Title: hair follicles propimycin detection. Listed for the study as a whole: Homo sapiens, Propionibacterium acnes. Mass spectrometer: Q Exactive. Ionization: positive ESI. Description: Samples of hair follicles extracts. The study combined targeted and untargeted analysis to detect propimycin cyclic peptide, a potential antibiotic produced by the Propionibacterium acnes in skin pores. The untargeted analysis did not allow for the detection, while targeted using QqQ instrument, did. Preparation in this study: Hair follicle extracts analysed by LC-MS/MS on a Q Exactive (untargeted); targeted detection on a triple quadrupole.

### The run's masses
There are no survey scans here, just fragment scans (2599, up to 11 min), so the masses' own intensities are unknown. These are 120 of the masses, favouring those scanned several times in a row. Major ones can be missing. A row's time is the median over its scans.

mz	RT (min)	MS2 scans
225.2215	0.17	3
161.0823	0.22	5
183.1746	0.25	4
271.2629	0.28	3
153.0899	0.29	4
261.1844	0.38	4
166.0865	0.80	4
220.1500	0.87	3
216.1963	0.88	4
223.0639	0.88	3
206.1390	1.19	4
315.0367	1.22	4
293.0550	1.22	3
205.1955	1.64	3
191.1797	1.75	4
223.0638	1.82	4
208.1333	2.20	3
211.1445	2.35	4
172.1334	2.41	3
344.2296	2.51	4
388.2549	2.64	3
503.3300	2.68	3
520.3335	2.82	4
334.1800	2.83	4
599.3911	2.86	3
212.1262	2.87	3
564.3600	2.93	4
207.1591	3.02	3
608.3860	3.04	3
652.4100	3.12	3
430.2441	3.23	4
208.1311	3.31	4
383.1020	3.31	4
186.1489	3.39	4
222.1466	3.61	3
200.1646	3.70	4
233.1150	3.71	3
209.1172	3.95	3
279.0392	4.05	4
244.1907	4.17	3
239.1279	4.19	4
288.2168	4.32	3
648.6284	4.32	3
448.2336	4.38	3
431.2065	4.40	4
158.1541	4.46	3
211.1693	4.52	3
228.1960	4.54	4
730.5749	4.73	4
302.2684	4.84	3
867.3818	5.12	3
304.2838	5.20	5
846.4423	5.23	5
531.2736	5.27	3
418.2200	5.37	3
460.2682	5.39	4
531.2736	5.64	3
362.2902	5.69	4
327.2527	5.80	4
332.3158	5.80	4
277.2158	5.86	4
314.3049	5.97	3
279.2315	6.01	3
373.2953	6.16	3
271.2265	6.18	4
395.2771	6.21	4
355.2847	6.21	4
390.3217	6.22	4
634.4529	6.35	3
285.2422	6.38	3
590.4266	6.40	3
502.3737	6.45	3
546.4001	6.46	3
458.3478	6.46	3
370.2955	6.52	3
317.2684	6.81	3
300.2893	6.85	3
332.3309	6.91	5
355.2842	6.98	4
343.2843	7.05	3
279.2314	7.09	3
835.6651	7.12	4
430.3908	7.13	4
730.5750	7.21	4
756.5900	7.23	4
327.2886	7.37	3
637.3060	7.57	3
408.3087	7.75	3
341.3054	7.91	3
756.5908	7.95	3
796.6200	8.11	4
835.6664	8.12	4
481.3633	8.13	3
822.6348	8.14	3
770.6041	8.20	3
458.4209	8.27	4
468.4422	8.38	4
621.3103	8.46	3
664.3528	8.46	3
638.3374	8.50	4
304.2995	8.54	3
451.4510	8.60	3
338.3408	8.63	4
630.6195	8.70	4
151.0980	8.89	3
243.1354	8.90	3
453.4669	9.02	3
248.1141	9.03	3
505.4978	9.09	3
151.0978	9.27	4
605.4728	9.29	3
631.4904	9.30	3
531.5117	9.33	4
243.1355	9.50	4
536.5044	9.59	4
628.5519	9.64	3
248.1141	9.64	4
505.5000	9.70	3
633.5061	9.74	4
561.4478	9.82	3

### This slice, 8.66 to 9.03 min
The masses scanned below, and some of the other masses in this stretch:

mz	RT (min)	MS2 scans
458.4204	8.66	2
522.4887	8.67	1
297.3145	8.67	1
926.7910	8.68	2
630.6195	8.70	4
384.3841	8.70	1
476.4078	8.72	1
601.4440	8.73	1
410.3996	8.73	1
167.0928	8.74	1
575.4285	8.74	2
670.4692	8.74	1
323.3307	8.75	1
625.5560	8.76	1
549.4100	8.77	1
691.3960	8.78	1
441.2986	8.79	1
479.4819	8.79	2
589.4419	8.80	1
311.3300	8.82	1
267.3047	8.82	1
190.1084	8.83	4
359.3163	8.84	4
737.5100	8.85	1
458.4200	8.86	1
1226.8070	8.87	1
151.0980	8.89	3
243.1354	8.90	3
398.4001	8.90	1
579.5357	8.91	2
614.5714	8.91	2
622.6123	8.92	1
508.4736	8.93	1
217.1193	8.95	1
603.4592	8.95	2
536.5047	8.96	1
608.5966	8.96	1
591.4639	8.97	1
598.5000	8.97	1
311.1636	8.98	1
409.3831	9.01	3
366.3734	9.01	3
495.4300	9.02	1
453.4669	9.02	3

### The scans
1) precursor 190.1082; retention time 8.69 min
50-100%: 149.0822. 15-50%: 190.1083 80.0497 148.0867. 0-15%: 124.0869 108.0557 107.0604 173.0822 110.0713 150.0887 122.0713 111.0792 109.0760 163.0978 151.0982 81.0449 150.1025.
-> The ion is C9H12N5+. Estimated probability 0.97.
Assigned peaks: 80.0497 = C5H6N+ | 81.0449 = C4H5N2+ | 107.0604 = C6H7N2+ loss of C3H5N3 | 108.0557 = C5H6N3+ loss of C4H6N2 | 109.0760 = C6H9N2+ loss of C3H3N3 | 110.0713 = C5H8N3+ loss of C4H4N2 | 122.0713 = C6H8N3+ loss of C3H4N2 | 124.0869 = C6H10N3+ loss of C3H2N2 | 148.0867 = C8H10N3+ loss of CH2N2 | 149.0822 = C7H9N4+ loss of C2H3N | 150.1025 = C8H12N3+ loss of CN2 | 151.0982 = C7H11N4+ loss of C2HN | 163.0978 = C8H11N4+ loss of HCN | 173.0822 = C9H9N4+ loss of NH3 | 190.1083 = C9H12N5+ precursor

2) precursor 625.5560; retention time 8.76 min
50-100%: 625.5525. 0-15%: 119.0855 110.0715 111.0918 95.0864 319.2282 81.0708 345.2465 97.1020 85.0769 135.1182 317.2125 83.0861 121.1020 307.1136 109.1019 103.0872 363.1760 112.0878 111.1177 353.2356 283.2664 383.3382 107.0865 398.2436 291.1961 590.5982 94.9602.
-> Small ions: 119.0855 C9H11+, 111.1177 C8H15+, 111.0918 C6H11N2+, 109.1019 C8H13+, 107.0865 C8H11+, 103.0872 C4H11N2O+, 97.1020 C7H13+, 95.0864 C7H11+, 85.0769 C4H9N2+, 83.0861 C6H11+, 81.0708 C6H9+.

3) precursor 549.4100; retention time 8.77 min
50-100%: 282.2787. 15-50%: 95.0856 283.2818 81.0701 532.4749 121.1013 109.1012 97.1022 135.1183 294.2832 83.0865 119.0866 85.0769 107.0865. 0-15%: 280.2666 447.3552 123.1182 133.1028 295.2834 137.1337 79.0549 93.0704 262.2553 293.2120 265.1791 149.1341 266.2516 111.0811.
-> Small ions: 111.0811 C7H11O+, 109.1012 C8H13+, 107.0865 C8H11+, 95.0856 C7H11+, 93.0704 C7H9+, 85.0769 C4H9N2+, 83.0865 C6H11+, 81.0701 C6H9+, 79.0549 C6H7+.

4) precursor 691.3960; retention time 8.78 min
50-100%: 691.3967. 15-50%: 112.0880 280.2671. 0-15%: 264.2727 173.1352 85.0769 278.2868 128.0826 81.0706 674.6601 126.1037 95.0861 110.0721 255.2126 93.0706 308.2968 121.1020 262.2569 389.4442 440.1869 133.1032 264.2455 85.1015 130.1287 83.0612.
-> Ion formula probably C40H60KO7+. Another ion of the same compound would help confirm this.

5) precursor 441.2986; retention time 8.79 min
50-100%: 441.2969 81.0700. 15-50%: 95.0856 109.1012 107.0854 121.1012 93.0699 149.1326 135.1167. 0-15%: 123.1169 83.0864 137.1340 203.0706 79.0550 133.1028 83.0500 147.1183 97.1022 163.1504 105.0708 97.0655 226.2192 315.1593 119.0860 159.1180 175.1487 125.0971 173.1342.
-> Ranked ion formulas (unconfirmed): C28H41O4+, score 0.49. Small ions: 149.1326 C11H17+, 125.0971 C8H13O+, 119.0860 C9H11+, 109.1012 C8H13+, 107.0854 C8H11+, 105.0708 C8H9+, 97.1022 C7H13+, 97.0655 C6H9O+, 95.0856 C7H11+, 93.0699 C7H9+, 83.0864 C6H11+, 83.0500 C5H7O+, 81.0700 C6H9+, 79.0550 C6H7+.

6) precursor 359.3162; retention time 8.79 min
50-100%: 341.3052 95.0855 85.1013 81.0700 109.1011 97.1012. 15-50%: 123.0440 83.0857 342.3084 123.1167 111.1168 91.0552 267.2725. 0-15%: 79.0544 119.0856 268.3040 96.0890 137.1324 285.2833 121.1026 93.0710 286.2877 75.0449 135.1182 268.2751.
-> [M+H]+ of C21H42O4. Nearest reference: MG 18:0; the fit is partial. Class: monoacylglycerol.
Assigned peaks: 75.0449 = C3H7O2+ | 81.0700 = C6H9+ | 83.0857 = C6H11+ | 85.1013 = C6H13+ | 95.0855 = C7H11+ | 97.1012 = C7H13+ | 109.1011 = C8H13+ | 111.1168 = C8H15+ | 137.1324 = C10H17+ | 341.3052 = C21H41O3+ loss of H2O

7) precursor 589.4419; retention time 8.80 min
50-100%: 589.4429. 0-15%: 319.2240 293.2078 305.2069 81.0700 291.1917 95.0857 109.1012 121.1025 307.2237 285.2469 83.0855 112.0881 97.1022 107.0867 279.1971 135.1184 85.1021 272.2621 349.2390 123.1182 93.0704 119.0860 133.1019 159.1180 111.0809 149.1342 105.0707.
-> Ion formula probably C34H62NaO6+.
Assigned peaks: 81.0700 = C6H9+ | 83.0855 = C6H11+ | 85.1021 = C6H13+ | 93.0704 = C7H9+ | 95.0857 = C7H11+ | 97.1022 = C7H13+ | 105.0707 = C8H9+ | 109.1012 = C8H13+ | 111.0809 = C7H11O+ | 119.0860 = C9H11+ | 133.1019 = C10H13+ | 279.1971 = C17H27O3+ | 291.1917 = C16H28NaO3+ | 293.2078 = C16H30NaO3+ | 305.2069 = C17H30NaO3+ | 307.2237 = C17H32NaO3+ | 319.2240 = C18H32NaO3+ | 349.2390 = C21H33O4+ | 589.4429 = C34H62NaO6+ precursor

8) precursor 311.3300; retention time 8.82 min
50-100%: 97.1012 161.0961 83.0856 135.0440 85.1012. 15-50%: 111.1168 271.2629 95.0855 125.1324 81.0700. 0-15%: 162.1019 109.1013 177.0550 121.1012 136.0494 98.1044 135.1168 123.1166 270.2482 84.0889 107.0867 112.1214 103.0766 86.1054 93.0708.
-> Ion formula probably C21H43O+. A better scan would help confirm this. Estimated probability 0.70.
Assigned peaks: 81.0700 = C6H9+ | 83.0856 = C6H11+ | 85.1012 = C6H13+ | 95.0855 = C7H11+ | 97.1012 = C7H13+ | 109.1013 = C8H13+ | 111.1168 = C8H15+ | 125.1324 = C9H17+

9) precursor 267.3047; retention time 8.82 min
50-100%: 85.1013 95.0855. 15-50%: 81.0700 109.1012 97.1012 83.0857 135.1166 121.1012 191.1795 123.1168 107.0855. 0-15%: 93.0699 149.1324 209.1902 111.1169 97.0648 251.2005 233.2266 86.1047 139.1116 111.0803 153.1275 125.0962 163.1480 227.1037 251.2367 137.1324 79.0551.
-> Ion formula probably C19H39+.

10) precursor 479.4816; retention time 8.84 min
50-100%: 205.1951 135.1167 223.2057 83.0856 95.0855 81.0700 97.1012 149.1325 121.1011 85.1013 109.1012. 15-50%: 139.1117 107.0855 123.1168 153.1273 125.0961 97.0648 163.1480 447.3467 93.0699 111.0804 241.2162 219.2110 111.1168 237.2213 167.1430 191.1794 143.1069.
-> Likely formula C32H62O2 ([M+H]+, ion C32H63O2+). Estimated probability 0.78.
Assigned peaks: 81.0700 = C6H9+ | 83.0856 = C6H11+ | 85.1013 = C6H13+ | 93.0699 = C7H9+ | 95.0855 = C7H11+ | 97.0648 = C6H9O+ | 97.1012 = C7H13+ | 107.0855 = C8H11+ | 109.1012 = C8H13+ | 111.0804 = C7H11O+ | 111.1168 = C8H15+ | 125.0961 = C8H13O+ | 139.1117 = C9H15O+ | 143.1069 = C8H15O2+ | 149.1325 = C11H17+ | 153.1273 = C10H17O+ | 163.1480 = C12H19+ | 167.1430 = C11H19O+ | 191.1794 = C14H23+ | 205.1951 = C15H25+ | 219.2110 = C16H27+ | 223.2057 = C15H27O+ | 237.2213 = C16H29O+ | 241.2162 = C15H29O2+

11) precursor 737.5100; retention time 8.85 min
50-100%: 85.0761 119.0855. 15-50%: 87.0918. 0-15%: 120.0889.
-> Small ions: 119.0855 C9H11+, 87.0918 C4H11N2+, 85.0761 C4H9N2+.

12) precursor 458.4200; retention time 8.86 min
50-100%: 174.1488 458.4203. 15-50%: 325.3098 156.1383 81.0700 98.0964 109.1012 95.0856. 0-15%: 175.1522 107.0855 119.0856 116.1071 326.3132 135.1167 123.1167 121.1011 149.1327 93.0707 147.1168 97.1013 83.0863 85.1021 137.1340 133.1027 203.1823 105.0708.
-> Ion formula probably C27H56NO4+. Estimated probability 0.57.
Assigned peaks: 81.0700 = C6H9+ | 83.0863 = C6H11+ | 85.1021 = C6H13+ | 93.0707 = C7H9+ | 95.0856 = C7H11+ | 97.1013 = C7H13+ | 98.0964 = C6H12N+ | 105.0708 = C8H9+ | 107.0855 = C8H11+ | 109.1012 = C8H13+ | 116.1071 = C6H14NO+ | 119.0856 = C9H11+ | 147.1168 = C11H15+ | 149.1327 = C11H17+ | 156.1383 = C9H18NO+ | 174.1488 = C9H20NO2+ | 325.3098 = C21H41O2+ | 458.4203 = C27H56NO4+ precursor

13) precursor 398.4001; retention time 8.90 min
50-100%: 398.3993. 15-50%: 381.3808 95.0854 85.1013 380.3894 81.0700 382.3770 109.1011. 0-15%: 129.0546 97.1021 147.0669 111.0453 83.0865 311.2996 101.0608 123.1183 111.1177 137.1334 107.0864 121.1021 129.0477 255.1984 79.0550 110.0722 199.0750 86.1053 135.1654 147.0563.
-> Ion formula probably C25H52NO2+. Estimated probability 0.81.
Assigned peaks: 79.0550 = C6H7+ | 81.0700 = C6H9+ | 83.0865 = C6H11+ | 85.1013 = C6H13+ | 95.0854 = C7H11+ | 97.1021 = C7H13+ | 107.0864 = C8H11+ | 109.1011 = C8H13+ | 111.1177 = C8H15+ | 137.1334 = C10H17+ | 380.3894 = C25H50NO+ loss of H2O | 398.3993 = C25H52NO2+ precursor

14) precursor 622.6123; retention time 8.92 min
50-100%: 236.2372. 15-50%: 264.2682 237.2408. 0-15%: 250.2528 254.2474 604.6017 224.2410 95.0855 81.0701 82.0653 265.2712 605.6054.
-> Likely formula C40H79NO3 ([M+H]+, ion C40H80NO3+). Estimated probability 0.99. Likely class: Sphingolipids.
Assigned peaks: 81.0701 = C6H9+ | 82.0653 = C5H8N+ | 95.0855 = C7H11+ | 236.2372 = C16H30N+ | 250.2528 = C17H32N+ | 254.2474 = C16H32NO+ | 264.2682 = C18H34N+ | 604.6017 = C40H78NO2+ loss of H2O

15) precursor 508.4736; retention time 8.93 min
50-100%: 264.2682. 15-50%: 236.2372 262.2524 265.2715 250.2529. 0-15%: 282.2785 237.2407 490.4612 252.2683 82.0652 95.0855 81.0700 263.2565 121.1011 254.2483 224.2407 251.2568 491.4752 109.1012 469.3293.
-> Fragments are those of a ceramide. Mass fits Cer 32:2;O2, C32H61NO3, as [M+H]+.
Assigned peaks: 81.0700 = C6H9+ | 82.0652 = C5H8N+ | 95.0855 = C7H11+ | 109.1012 = C8H13+ | 236.2372 = C16H30N+ | 250.2529 = C17H32N+ | 252.2683 = C17H34N+ | 254.2483 = C16H32NO+ | 262.2524 = C18H32N+ | 264.2682 = C18H34N+ | 282.2785 = C18H36NO+ | 490.4612 = C32H60NO2+ loss of H2O

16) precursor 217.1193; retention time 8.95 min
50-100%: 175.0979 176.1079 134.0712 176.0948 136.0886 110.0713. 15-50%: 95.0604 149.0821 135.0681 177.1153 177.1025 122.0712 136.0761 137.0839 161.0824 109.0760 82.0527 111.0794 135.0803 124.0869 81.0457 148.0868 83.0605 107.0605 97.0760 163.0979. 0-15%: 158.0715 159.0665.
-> Small ions: 109.0760 C6H9N2+, 97.0760 C5H9N2+, 95.0604 C5H7N2+, 83.0605 C4H7N2+, 81.0457 C4H5N2+.

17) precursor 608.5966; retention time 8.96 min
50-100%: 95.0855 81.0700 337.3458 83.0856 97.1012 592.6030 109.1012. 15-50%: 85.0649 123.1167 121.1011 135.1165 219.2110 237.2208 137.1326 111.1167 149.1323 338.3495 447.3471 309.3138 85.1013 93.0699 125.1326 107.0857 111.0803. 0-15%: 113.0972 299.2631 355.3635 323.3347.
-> Ranked ion formulas (unconfirmed): C39H78NO3+, score 0.69. Assuming C39H78NO3+: fragments: 337.3458 C23H45O+, 309.3138 C21H41O+, 237.2208 C16H29O+, 219.2110 C16H27+, 149.1323 C11H17+, 137.1326 C10H17+, 125.1326 C9H17+, 111.1167 C8H15+, 111.0803 C7H11O+, 109.1012 C8H13+, 107.0857 C8H11+, 97.1012 C7H13+, 95.0855 C7H11+, 93.0699 C7H9+, 85.1013 C6H13+, 85.0649 C5H9O+, 83.0856 C6H11+, 81.0700 C6H9+.

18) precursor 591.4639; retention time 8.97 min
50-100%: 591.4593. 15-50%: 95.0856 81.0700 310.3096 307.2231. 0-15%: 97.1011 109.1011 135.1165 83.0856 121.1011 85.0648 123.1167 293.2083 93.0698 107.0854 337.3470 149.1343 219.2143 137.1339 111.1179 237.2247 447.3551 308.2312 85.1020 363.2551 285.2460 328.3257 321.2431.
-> Ion formula probably C34H64NaO6+. Estimated probability 0.78. Likely class: Glycerolipids.
Assigned peaks: 81.0700 = C6H9+ | 83.0856 = C6H11+ | 85.0648 = C5H9O+ | 85.1020 = C6H13+ | 93.0698 = C7H9+ | 95.0856 = C7H11+ | 97.1011 = C7H13+ | 107.0854 = C8H11+ | 109.1011 = C8H13+ | 293.2083 = C16H30NaO3+ | 307.2231 = C17H32NaO3+ | 321.2431 = C20H33O3+ | 337.3470 = C23H45O+ | 591.4593 = C34H64NaO6+ precursor

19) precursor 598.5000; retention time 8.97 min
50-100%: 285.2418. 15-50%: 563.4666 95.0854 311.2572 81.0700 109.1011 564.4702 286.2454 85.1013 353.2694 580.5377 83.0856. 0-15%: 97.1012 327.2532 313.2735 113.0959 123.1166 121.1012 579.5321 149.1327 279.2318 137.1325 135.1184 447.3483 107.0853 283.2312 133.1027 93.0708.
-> Ion formula probably C35H68NO6+. Another ion of the same compound would help confirm this. Estimated probability 0.64.
Assigned peaks: 81.0700 = C6H9+ | 83.0856 = C6H11+ | 85.1013 = C6H13+ | 93.0708 = C7H9+ | 95.0854 = C7H11+ | 97.1012 = C7H13+ | 107.0853 = C8H11+ | 109.1011 = C8H13+ | 113.0959 = C7H13O+ | 137.1325 = C10H17+ | 149.1327 = C11H17+ | 279.2318 = C18H31O2+ | 285.2418 = C17H33O3+ | 311.2572 = C19H35O3+ | 313.2735 = C19H37O3+ | 327.2532 = C19H35O4+ | 353.2694 = C21H37O4+ | 563.4666 = C35H63O5+ loss of H2O + NH3

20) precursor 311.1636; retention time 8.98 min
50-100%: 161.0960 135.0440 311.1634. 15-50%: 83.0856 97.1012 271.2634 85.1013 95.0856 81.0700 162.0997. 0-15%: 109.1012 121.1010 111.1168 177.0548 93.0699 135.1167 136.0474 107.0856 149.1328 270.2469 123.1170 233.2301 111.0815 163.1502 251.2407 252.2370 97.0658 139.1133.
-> Likely Avobenzone, COc1ccc(C(=O)CC(=O)c2ccc(C(C)(C)C)cc2)cc1 (C20H22O3, [M+H]+). Estimated probability 0.81. Likely class: Linear 1,3-diarylpropanoids.
Assigned peaks: 81.0700 = C6H9+ | 83.0856 = C6H11+ | 85.1013 = C6H13+ | 93.0699 = C7H9+ | 95.0856 = C7H11+ | 97.0658 = C6H9O+ | 97.1012 = C7H13+ | 107.0856 = C8H11+ | 109.1012 = C8H13+ | 111.1168 = C8H15+ | 135.0440 = C8H7O2+ methylenedioxybenzyl or methoxybenzoyl | 149.1328 = C11H17+ | 161.0960 = C11H13O+ from *C(=O)c1ccc(C(C)(C)C)cc1 | 177.0548 = C10H9O3+ from *C(=O)CC(=O)c1ccc(OC)cc1 | 311.1634 = C20H23O3+ precursor
Chance of each structure for C20H22O3 [M+H]+: 0.81 Avobenzone, COc1ccc(C(=O)CC(=O)c2ccc(C(C)(C)C)cc2)cc1 | 0.05 1-(4-tert-butylphenyl)-3-(3-methoxyphenyl)propane-1,3-dione, COc1cccc(C(=O)CC(=O)c2ccc(C(C)(C)C)cc2)c1 | 0.04 Cc1ccc(O)c(C(=O)CC(=O)c2ccc(C(C)(C)C)cc2)c1 | 0.10 something else

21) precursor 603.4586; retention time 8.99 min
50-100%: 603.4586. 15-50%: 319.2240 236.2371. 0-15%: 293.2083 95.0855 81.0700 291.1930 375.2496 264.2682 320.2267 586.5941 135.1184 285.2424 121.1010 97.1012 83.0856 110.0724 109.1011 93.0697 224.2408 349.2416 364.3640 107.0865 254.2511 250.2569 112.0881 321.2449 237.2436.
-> Ion formula probably C35H64NaO6+.
Assigned peaks: 81.0700 = C6H9+ | 83.0856 = C6H11+ | 93.0697 = C7H9+ | 95.0855 = C7H11+ | 97.1012 = C7H13+ | 107.0865 = C8H11+ | 109.1011 = C8H13+ | 285.2424 = C17H33O3+ | 291.1930 = C16H28NaO3+ | 293.2083 = C16H30NaO3+ | 319.2240 = C18H32NaO3+ | 375.2496 = C21H36NaO4+ | 603.4586 = C35H64NaO6+ precursor

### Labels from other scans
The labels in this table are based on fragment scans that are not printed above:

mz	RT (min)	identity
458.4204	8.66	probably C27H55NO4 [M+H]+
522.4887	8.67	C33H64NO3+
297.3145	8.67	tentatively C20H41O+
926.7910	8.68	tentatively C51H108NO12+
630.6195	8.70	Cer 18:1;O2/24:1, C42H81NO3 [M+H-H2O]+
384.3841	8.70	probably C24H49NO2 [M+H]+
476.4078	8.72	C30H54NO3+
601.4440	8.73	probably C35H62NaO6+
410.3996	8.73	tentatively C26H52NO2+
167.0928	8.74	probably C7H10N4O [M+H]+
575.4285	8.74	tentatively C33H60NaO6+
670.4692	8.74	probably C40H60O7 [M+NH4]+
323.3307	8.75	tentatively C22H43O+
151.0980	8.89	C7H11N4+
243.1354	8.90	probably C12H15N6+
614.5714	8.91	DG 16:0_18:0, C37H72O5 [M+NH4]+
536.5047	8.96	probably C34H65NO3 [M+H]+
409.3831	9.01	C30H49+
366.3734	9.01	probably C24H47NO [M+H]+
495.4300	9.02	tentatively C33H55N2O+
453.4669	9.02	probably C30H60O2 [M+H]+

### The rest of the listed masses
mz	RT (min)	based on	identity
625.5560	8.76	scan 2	no label
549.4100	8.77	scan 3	no label
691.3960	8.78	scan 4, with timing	probably [M+K]+ of the molecule that gives 670.4692 (C40H60O7)
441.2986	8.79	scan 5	no label
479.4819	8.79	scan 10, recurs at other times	probably C32H62O2 [M+H]+ (perhaps background, or a peak's tail)
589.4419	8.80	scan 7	tentatively C34H62NaO6+
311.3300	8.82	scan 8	tentatively C21H43O+
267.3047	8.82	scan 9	tentatively C19H39+
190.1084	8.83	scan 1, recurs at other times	C9H12N5+ (perhaps background, or a peak's tail)
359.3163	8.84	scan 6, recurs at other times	tentatively MG 18:0 or an isomer, C21H42O4 [M+H]+ (perhaps background, or a peak's tail)
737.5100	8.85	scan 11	no label
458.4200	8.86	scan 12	tentatively C27H56NO4+
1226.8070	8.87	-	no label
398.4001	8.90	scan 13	tentatively C25H52NO2+
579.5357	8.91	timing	probably [M+H-H2O]+ of the molecule that gives 614.5714 (DG 16:0_18:0)
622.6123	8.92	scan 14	probably C40H79NO3 [M+H]+
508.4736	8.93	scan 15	Cer 32:2;O2, C32H61NO3 [M+H]+
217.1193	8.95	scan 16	no label
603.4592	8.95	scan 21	tentatively C35H64NaO6+
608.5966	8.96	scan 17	no label
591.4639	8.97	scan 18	tentatively C34H64NaO6+
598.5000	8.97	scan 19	tentatively C35H68NO6+
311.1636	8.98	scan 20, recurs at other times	likely Avobenzone, C20H22O3 [M+H]+ (perhaps background, or a peak's tail)

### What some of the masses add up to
- At 8.74 min, 2 masses probably come from one molecule, C40H60O7: 670.4692 [M+NH4]+ and 691.3960 [M+K]+.
- At 8.91 min, 2 masses probably come from one molecule, DG 16:0_18:0 (C37H72O5): 614.5714 [M+NH4]+ and 579.5357 [M+H-H2O]+.